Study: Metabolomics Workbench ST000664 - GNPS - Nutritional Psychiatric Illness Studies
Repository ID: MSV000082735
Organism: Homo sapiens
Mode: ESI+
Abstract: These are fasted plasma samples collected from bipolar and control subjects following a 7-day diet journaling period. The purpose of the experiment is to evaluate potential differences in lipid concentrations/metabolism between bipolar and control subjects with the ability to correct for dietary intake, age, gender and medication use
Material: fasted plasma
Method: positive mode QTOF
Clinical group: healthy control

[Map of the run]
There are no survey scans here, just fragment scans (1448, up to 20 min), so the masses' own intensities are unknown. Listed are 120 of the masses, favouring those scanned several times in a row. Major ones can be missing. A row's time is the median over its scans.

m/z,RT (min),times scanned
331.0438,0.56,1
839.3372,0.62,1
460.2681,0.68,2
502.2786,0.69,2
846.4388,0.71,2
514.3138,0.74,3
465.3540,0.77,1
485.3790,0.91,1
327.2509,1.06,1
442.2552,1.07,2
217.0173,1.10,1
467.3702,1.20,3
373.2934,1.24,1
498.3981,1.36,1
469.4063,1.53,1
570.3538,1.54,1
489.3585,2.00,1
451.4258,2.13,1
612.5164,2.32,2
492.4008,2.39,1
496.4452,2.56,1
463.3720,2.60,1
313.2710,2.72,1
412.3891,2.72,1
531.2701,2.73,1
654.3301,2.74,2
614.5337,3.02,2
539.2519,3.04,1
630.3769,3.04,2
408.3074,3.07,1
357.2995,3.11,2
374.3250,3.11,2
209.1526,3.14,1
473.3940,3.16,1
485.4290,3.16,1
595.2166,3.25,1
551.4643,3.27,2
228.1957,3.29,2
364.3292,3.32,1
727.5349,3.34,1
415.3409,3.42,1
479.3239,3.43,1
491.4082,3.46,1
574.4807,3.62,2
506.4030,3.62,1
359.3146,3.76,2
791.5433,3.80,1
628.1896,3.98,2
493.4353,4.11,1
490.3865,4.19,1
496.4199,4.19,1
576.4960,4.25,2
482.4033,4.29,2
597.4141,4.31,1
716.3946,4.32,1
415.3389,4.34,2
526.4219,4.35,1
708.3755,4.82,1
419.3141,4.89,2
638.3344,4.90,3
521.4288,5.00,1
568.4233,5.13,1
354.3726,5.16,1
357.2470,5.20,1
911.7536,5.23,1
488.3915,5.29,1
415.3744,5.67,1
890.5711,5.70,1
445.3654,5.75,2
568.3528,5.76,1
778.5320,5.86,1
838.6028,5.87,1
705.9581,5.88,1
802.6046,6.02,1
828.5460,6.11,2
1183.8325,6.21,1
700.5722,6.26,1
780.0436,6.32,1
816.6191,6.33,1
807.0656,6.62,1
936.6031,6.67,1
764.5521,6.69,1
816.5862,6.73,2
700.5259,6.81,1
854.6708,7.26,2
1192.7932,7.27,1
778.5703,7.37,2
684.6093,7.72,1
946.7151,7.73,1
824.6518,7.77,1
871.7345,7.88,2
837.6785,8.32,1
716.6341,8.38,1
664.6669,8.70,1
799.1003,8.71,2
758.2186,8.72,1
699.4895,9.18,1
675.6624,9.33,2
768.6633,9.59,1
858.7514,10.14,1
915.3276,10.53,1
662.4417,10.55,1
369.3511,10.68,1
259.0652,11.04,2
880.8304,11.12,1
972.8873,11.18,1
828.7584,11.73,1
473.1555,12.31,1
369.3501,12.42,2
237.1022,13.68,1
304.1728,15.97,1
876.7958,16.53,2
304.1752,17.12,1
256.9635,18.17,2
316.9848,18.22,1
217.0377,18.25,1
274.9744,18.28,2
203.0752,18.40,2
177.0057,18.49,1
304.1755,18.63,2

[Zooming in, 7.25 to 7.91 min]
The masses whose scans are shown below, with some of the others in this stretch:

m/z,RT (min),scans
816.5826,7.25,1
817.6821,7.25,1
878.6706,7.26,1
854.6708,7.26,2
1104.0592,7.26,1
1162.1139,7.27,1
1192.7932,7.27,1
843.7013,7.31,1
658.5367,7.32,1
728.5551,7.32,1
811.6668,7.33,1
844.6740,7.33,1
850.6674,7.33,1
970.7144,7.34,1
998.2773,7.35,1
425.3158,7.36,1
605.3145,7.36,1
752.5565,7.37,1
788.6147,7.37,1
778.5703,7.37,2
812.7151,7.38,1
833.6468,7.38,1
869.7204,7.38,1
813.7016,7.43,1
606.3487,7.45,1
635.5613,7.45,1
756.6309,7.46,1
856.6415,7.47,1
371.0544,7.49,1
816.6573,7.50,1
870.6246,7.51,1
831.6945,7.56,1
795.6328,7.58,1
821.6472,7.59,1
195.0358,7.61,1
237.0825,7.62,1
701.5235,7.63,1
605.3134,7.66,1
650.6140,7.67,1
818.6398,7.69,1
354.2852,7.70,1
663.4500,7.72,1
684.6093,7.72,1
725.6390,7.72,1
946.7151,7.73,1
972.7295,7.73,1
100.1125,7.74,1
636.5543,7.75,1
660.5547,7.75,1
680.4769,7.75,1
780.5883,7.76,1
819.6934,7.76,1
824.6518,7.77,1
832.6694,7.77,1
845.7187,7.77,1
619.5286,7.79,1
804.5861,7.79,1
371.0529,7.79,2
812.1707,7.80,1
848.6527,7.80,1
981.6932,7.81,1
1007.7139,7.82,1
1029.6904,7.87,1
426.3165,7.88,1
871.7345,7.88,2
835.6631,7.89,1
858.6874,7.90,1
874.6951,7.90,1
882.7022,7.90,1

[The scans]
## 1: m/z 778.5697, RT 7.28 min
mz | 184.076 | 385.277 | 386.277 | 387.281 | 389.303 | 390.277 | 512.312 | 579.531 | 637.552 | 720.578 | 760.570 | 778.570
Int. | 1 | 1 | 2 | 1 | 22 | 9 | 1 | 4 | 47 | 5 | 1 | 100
Ion formula C45H81NO7P+; adduct and structure open. This scan alone may not settle the call.

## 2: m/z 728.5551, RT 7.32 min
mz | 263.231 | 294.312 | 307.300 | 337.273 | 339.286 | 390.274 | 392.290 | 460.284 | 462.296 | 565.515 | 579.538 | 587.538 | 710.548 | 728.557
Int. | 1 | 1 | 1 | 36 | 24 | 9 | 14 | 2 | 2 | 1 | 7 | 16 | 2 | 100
C41H79NO7P+; most likely C41H78NO7P as [M+H]+. No structure assigned. (p = 0.97). Class: Glycerophospholipids.
Assigned peaks:
  337.273 = C21H37O3+
  390.274 = C24H38O4+•
  392.290 = C20H43NO4P+
  460.284 = C23H43NO6P+
  462.296 = C23H45NO6P+
  579.538 = C37H71O4+
  587.538 = C39H71O3+
  710.548 = C41H77NO6P+
  728.557 = precursor

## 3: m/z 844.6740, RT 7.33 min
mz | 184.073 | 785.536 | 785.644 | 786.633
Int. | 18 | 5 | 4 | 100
C48H95NO8P+; most likely C48H94NO8P as [M+H]+. No structure assigned. (p = 0.81).
Assigned peaks:
  184.073 = C5H15NO4P+
  786.633 = C45H89NO7P+

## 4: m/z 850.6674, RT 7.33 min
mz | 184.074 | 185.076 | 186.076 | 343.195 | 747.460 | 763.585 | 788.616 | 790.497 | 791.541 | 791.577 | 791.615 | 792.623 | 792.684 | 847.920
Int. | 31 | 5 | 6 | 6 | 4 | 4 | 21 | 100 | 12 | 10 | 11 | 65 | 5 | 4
Ion formula probably C50H93NO7P+.

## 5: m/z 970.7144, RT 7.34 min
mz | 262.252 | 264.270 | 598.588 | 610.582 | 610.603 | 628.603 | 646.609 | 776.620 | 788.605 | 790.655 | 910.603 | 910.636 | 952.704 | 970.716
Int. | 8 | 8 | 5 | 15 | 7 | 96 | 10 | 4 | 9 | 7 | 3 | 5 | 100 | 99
A weak lead: Hex2Cer 42:3;O2, C54H99NO13, [M+H]+. (p = 0.57).
Assigned peaks:
  262.252 = C18H32N+
  264.270 = C18H34N+
  610.582 = C38H76NO4+
  628.603 = C42H78NO2+
  790.655 = C48H88NO7+
  952.704 = C54H98NO12+
  970.716 = precursor

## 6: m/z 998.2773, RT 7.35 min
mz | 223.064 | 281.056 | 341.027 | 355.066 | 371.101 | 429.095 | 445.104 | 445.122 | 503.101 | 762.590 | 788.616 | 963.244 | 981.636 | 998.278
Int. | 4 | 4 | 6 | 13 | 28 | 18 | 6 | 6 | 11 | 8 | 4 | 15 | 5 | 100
Reads as siloxane background ion. (p = 0.95)

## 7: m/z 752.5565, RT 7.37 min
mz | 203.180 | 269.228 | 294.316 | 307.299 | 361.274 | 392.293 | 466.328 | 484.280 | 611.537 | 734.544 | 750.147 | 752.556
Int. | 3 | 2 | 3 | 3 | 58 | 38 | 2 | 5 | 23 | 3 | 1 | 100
Lipid PE O-38:5 (C43H78NO7P, [M+H]+); chains and positions are not fixed. (p = 0.99).
Assigned peaks:
  203.180 = C15H23+
  269.228 = C20H29+
  294.316 = C20H40N+
  307.299 = C21H39O+
  361.274 = C23H37O3+
  484.280 = C25H43NO6P+
  611.537 = C41H71O3+
  734.544 = C43H77NO6P+
  752.556 = precursor

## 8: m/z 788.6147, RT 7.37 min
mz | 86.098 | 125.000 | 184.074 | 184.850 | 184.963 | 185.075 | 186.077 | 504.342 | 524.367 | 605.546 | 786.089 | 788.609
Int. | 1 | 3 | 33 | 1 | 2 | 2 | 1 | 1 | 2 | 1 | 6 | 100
PC 36:1, C44H86NO8P, [M+H]+; phosphatidylcholine by its class-specific fragments.
Assigned peaks:
  125.000 = C2H6O4P+
  184.074 = C5H15NO4P+
  788.609 = precursor

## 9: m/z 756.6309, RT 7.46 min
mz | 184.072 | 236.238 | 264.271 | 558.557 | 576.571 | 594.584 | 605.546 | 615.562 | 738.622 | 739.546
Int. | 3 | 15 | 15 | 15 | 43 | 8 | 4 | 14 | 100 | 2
C44H86NO8+; most likely C44H85NO8 as [M+H]+. No structure assigned. (p = 0.99). Class: Sphingolipids.
Assigned peaks:
  236.238 = C16H30N+
  264.271 = C18H34N+
  576.571 = C38H74NO2+
  594.584 = C38H76NO3+
  738.622 = C44H84NO7+

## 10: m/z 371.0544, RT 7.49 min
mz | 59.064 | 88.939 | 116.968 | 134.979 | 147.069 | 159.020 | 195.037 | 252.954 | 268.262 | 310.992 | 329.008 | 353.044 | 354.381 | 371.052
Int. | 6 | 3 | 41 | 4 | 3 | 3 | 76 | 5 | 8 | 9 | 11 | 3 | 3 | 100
Reads as metal adduct ion. (p = 0.78)

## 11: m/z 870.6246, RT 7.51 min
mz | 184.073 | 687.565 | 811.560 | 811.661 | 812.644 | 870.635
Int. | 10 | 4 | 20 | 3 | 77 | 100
Ion formula probably C50H90NNaO7P+. This scan alone may not settle the call.

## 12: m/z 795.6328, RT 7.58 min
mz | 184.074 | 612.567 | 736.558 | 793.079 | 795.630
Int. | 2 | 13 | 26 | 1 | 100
C44H89N2NaO6P+; most likely C44H89N2O6P as [M+Na]+. No structure assigned. (p = 0.95). Class: Sphingolipids.
Assigned peaks:
  736.558 = C41H80NNaO6P+
  795.630 = precursor

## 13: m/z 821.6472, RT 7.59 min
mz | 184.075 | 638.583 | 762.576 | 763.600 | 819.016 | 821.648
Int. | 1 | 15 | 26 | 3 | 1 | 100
C46H91N2NaO6P+; most likely C46H91N2O6P as [M+Na]+. No structure assigned. (p = 0.99). Class: Sphingolipids.
Assigned peaks:
  762.576 = C43H82NNaO6P+
  763.600 = C44H85NaO6P+
  821.648 = precursor

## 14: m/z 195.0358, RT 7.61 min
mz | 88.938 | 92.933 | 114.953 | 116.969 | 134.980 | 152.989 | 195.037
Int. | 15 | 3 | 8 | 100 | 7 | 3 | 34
Reads as inorganic or metal-containing ion. (p = 0.80)

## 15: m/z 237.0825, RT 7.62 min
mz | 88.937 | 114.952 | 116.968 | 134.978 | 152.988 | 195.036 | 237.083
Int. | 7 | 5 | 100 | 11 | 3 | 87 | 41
Reads as inorganic or metal-containing ion. (p = 0.93)

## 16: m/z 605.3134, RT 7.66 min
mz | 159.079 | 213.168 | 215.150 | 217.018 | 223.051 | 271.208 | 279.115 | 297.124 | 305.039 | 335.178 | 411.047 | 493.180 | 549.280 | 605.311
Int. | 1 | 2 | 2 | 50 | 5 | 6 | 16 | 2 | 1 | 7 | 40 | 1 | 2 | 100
Tentatively Bis (2,4-di-tert-butylphenyl) pentaerythritol diphosphite, CC(C)(C)c1ccc(OP2OCC3(CO2)COP(Oc2ccc(C(C)(C)C)cc2C(C)(C)C)OC3)c(C(C)(C)C)c1 or a related isomer (C33H50O6P2, [M+H]+). (p = 0.69). Class: Benzene and substituted derivatives.
Possible structures for C33H50O6P2 [M+H]+ (probability):
  46% Bis (2,4-di-tert-butylphenyl) pentaerythritol diphosphite, CC(C)(C)c1ccc(OP2OCC3(CO2)COP(Oc2ccc(C(C)(C)C)cc2C(C)(C)C)OC3)c(C(C)(C)C)c1
  8% CC(C)Cc1ccc(OP2OCC3(COP(Oc4ccc(C(C)(C)C)cc4CC(C)C)OC3)CO2)c(C(C)(C)C)c1
  46% something else
Assigned peaks:
  217.018 = C8H11O3P2+
  271.208 = C19H27O+
  335.178 = C19H28O3P+
  605.311 = precursor

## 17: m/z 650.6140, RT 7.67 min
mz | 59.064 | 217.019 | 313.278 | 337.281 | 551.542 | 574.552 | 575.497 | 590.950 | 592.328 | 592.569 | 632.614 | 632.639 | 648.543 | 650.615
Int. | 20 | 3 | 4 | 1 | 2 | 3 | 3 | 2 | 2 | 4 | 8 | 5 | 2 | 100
Reads as inorganic or metal-containing ion. This scan alone may not settle the call. (p = 0.78)

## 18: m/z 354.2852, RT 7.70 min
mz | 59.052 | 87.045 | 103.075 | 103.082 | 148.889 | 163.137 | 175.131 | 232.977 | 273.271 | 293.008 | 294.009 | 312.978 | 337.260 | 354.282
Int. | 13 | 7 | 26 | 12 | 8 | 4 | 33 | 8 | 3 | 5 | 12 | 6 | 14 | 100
Neutral losses: NH3 to 337.260. Fragments with one fitting formula: 87.045 C4H7O2+. No formula scored well. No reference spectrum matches.

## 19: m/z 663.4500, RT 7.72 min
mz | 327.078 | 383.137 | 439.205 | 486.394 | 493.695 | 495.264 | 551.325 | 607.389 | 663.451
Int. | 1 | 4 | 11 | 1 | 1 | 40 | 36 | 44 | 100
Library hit: Tris(2,4-di-tert-butylphenyl)phosphate; C42H63O4P; [M+H]+; CC(C)(C)c1ccc(OP(=O)(Oc2ccc(C(C)(C)C)cc2C(C)(C)C)Oc2ccc(C(C)(C)C)cc2C(C)(C)C)c(C(C)(C)C)c1. (Organic acids and derivatives > Organic phosphoric acids and derivatives).
Assigned peaks:
  439.205 = C26H32O4P+
  495.264 = C30H40O4P+
  551.325 = C34H48O4P+
  607.389 = C38H56O4P+
  663.451 = precursor

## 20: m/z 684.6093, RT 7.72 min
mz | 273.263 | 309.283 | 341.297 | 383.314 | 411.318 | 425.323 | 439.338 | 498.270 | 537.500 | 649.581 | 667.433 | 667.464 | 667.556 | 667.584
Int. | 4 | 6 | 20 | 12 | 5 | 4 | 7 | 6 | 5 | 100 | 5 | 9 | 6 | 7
C41H82NO6+; most likely C41H78O6 as [M+NH4]+. No structure assigned. (p = 0.87). Class: Glycerolipids. This scan alone may not settle the call.
Assigned peaks:
  383.314 = C23H43O4+
  537.500 = C38H65O+
  649.581 = C41H77O5+
  667.584 = C41H79O6+

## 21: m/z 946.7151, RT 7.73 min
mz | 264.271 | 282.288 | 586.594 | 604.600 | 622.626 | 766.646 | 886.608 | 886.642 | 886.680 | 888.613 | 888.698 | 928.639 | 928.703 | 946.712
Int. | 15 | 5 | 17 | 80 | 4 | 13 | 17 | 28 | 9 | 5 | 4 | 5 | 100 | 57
C52H100NO13+; most likely C52H99NO13 as [M+H]+. No structure assigned. (p = 0.96). Class: Sphingolipids.
Assigned peaks:
  264.271 = C18H34N+
  586.594 = C40H76NO+
  604.600 = C40H78NO2+
  766.646 = C42H88NO10+
  886.642 = C49H90O13+•
  928.703 = C52H98NO12+
  946.712 = precursor

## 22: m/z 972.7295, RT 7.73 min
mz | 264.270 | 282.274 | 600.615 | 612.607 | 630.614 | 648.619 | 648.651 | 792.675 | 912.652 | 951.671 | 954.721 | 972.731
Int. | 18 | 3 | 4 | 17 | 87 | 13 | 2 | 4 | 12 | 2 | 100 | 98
A weak lead: Hex2Cer 42:2;O2, C54H101NO13, [M+H]+. (p = 0.57).
Assigned peaks:
  264.270 = C18H34N+
  612.607 = C42H78NO+
  912.652 = C51H92O13+•
  954.721 = C54H100NO12+
  972.731 = precursor

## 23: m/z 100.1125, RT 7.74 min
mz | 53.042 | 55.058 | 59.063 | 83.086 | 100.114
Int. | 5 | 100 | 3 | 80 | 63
Neutral losses: NH3 to 83.086. Fragments with one fitting formula: 83.086 C6H11+. No formula scored well. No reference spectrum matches.

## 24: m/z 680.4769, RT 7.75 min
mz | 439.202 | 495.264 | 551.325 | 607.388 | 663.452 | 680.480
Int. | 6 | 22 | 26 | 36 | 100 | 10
Appears at about the same time as scan 19, and together they fit one molecule, C42H63O4P, as [M+H]+ there and [M+NH4]+ here. [M+NH4]+ of C42H63O4P; probably Tris(2,4-di-tert-butylphenyl)phosphate, CC(C)(C)c1ccc(OP(=O)(Oc2ccc(C(C)(C)C)cc2C(C)(C)C)Oc2ccc(C(C)(C)C)cc2C(C)(C)C)c(C(C)(C)C)c1 or a near isomer. (p = 0.78). Class: Organic phosphoric acids and derivatives.
Possible structures for C42H63O4P [M+NH4]+ (probability):
  41% Tris(2,4-di-tert-butylphenyl)phosphate, CC(C)(C)c1ccc(OP(=O)(Oc2ccc(C(C)(C)C)cc2C(C)(C)C)Oc2ccc(C(C)(C)C)cc2C(C)(C)C)c(C(C)(C)C)c1
  4% tris(3,5-ditert-butylphenyl) phosphate, CC(C)(C)c1cc(OP(=O)(Oc2cc(C(C)(C)C)cc(C(C)(C)C)c2)Oc2cc(C(C)(C)C)cc(C(C)(C)C)c2)cc(C(C)(C)C)c1
  55% something else
Assigned peaks:
  439.202 = C26H32O4P+
  495.264 = C30H40O4P+
  551.325 = C34H48O4P+
  607.388 = C38H56O4P+
  663.452 = C42H64O4P+
  680.480 = precursor

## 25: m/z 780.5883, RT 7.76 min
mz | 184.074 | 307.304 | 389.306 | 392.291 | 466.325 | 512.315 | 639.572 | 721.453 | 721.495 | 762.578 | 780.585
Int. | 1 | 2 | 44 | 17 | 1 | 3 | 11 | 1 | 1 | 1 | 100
A weak lead: PE O-40:5, C45H82NO7P, [M+H]+. (p = 0.52).
Assigned peaks:
  389.306 = C25H41O3+
  392.291 = C20H43NO4P+
  512.315 = C27H47NO6P+
  639.572 = C43H75O3+
  780.585 = precursor

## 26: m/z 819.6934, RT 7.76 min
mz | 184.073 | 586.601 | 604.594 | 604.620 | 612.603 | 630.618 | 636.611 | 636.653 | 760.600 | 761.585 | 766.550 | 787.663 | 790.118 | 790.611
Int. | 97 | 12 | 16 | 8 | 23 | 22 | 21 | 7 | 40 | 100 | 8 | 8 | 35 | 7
Ion formula probably C46H96N2O7P+.

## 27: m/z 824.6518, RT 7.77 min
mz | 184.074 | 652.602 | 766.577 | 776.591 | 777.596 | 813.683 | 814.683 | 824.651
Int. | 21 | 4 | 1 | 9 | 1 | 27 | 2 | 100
Lipid: PC O-40:4 (C48H90NO7P, [M+H]+).
Assigned peaks:
  184.074 = C5H15NO4P+
  652.602 = C44H78NO2+
  776.591 = C46H83NO6P+
  824.651 = precursor

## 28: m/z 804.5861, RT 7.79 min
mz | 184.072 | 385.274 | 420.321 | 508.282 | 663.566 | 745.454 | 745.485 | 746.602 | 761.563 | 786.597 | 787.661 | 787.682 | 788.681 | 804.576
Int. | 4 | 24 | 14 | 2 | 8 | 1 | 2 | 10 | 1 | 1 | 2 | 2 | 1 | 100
No formula scored well. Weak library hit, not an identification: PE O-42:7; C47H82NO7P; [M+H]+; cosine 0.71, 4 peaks. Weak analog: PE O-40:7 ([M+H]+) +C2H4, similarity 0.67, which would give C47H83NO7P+.

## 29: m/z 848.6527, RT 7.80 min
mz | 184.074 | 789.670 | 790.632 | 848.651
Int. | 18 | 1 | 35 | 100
Ion formula probably C50H91NO7P+. This scan alone may not settle the call.

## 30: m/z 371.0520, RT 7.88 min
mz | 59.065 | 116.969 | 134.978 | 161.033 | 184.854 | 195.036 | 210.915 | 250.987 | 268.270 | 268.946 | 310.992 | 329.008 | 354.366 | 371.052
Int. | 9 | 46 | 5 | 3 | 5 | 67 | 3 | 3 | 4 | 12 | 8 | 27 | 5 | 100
Reads as metal adduct ion. (p = 0.78)

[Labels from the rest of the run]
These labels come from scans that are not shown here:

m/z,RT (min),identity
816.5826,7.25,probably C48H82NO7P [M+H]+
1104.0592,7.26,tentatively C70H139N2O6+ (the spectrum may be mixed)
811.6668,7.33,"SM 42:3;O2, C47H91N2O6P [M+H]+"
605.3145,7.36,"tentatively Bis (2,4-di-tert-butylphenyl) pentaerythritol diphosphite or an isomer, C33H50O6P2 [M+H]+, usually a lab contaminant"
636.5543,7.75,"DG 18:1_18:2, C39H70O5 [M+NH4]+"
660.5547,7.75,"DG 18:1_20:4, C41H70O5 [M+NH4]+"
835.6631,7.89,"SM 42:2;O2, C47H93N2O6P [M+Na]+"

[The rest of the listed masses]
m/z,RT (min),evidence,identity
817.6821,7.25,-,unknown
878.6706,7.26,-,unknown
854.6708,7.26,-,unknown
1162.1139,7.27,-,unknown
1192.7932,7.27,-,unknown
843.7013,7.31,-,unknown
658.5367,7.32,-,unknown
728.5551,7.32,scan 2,probably C41H78NO7P [M+H]+
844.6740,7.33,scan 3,probably C48H94NO8P [M+H]+
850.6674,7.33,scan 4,tentatively C50H93NO7P+
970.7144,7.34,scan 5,"tentatively Hex2Cer 42:3;O2, C54H99NO13 [M+H]+"
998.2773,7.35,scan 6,probably a siloxane background ion
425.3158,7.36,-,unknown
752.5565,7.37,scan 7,"PE O-38:5, C43H78NO7P [M+H]+"
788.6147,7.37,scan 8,"PC 36:1, C44H86NO8P [M+H]+"
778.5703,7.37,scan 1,probably C45H81NO7P+
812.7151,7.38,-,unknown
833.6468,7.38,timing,probably [M+Na]+ of the molecule that gives 811.6668 (SM 42:3;O2)
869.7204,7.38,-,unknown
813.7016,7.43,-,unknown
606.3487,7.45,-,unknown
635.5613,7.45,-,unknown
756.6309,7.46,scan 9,probably C44H85NO8 [M+H]+
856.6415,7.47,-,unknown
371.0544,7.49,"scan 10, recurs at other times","probably a metal adduct ion (perhaps background, or a peak's tail)"
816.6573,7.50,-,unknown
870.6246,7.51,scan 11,tentatively C50H90NNaO7P+
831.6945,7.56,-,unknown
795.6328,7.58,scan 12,probably C44H89N2O6P [M+Na]+
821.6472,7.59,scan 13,probably C46H91N2O6P [M+Na]+
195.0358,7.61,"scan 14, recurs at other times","probably an inorganic or metal-containing ion (perhaps background, or a peak's tail)"
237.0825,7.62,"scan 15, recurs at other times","probably an inorganic or metal-containing ion (perhaps background, or a peak's tail)"
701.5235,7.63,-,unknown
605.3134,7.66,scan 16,"tentatively Bis (2,4-di-tert-butylphenyl) pentaerythritol diphosphite or an isomer, C33H50O6P2 [M+H]+, usually a lab contaminant"
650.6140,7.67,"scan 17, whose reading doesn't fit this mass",unknown
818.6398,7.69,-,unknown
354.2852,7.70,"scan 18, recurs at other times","unknown (perhaps background, or a peak's tail)"
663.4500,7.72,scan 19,"putatively Tris(2,4-di-tert-butylphenyl)phosphate, C42H63O4P [M+H]+, usually a lab contaminant"
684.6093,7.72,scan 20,probably C41H78O6 [M+NH4]+
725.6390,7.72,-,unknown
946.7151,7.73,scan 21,probably C52H99NO13 [M+H]+
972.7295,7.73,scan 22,"tentatively Hex2Cer 42:2;O2, C54H101NO13 [M+H]+"
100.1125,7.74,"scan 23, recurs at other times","unknown (perhaps background, or a peak's tail)"
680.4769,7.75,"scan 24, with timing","probably [M+NH4]+ of the molecule that gives 663.4500 (putatively Tris(2,4-di-tert-butylphenyl)phosphate), usually a lab contaminant"
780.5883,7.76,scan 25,"tentatively PE O-40:5, C45H82NO7P [M+H]+"
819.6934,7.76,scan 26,tentatively C46H96N2O7P+
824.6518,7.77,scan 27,"PC O-40:4, C48H90NO7P [M+H]+"
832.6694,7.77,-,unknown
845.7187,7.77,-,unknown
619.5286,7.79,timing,probably [M+H]+ of the molecule that gives 636.5543 (DG 18:1_18:2)
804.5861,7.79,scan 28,unknown
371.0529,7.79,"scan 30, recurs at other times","probably a metal adduct ion (perhaps background, or a peak's tail)"
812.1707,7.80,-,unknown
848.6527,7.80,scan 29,tentatively C50H91NO7P+
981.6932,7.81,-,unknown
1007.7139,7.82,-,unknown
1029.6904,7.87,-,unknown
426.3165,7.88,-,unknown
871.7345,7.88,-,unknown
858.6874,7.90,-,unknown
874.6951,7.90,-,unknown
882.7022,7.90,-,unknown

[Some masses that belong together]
- At 7.33 min, 2 masses probably come from one molecule, SM 42:3;O2 (C47H91N2O6P): 811.6668 [M+H]+ and 833.6468 [M+Na]+.
- At 7.72 min, 2 masses probably come from one molecule, putatively Tris(2,4-di-tert-butylphenyl)phosphate (C42H63O4P), usually a lab contaminant: 663.4500 [M+H]+ and 680.4769 [M+NH4]+.
- At 7.75 min, 2 masses probably come from one molecule, DG 18:1_18:2 (C39H70O5): 636.5543 [M+NH4]+ and 619.5286 [M+H]+.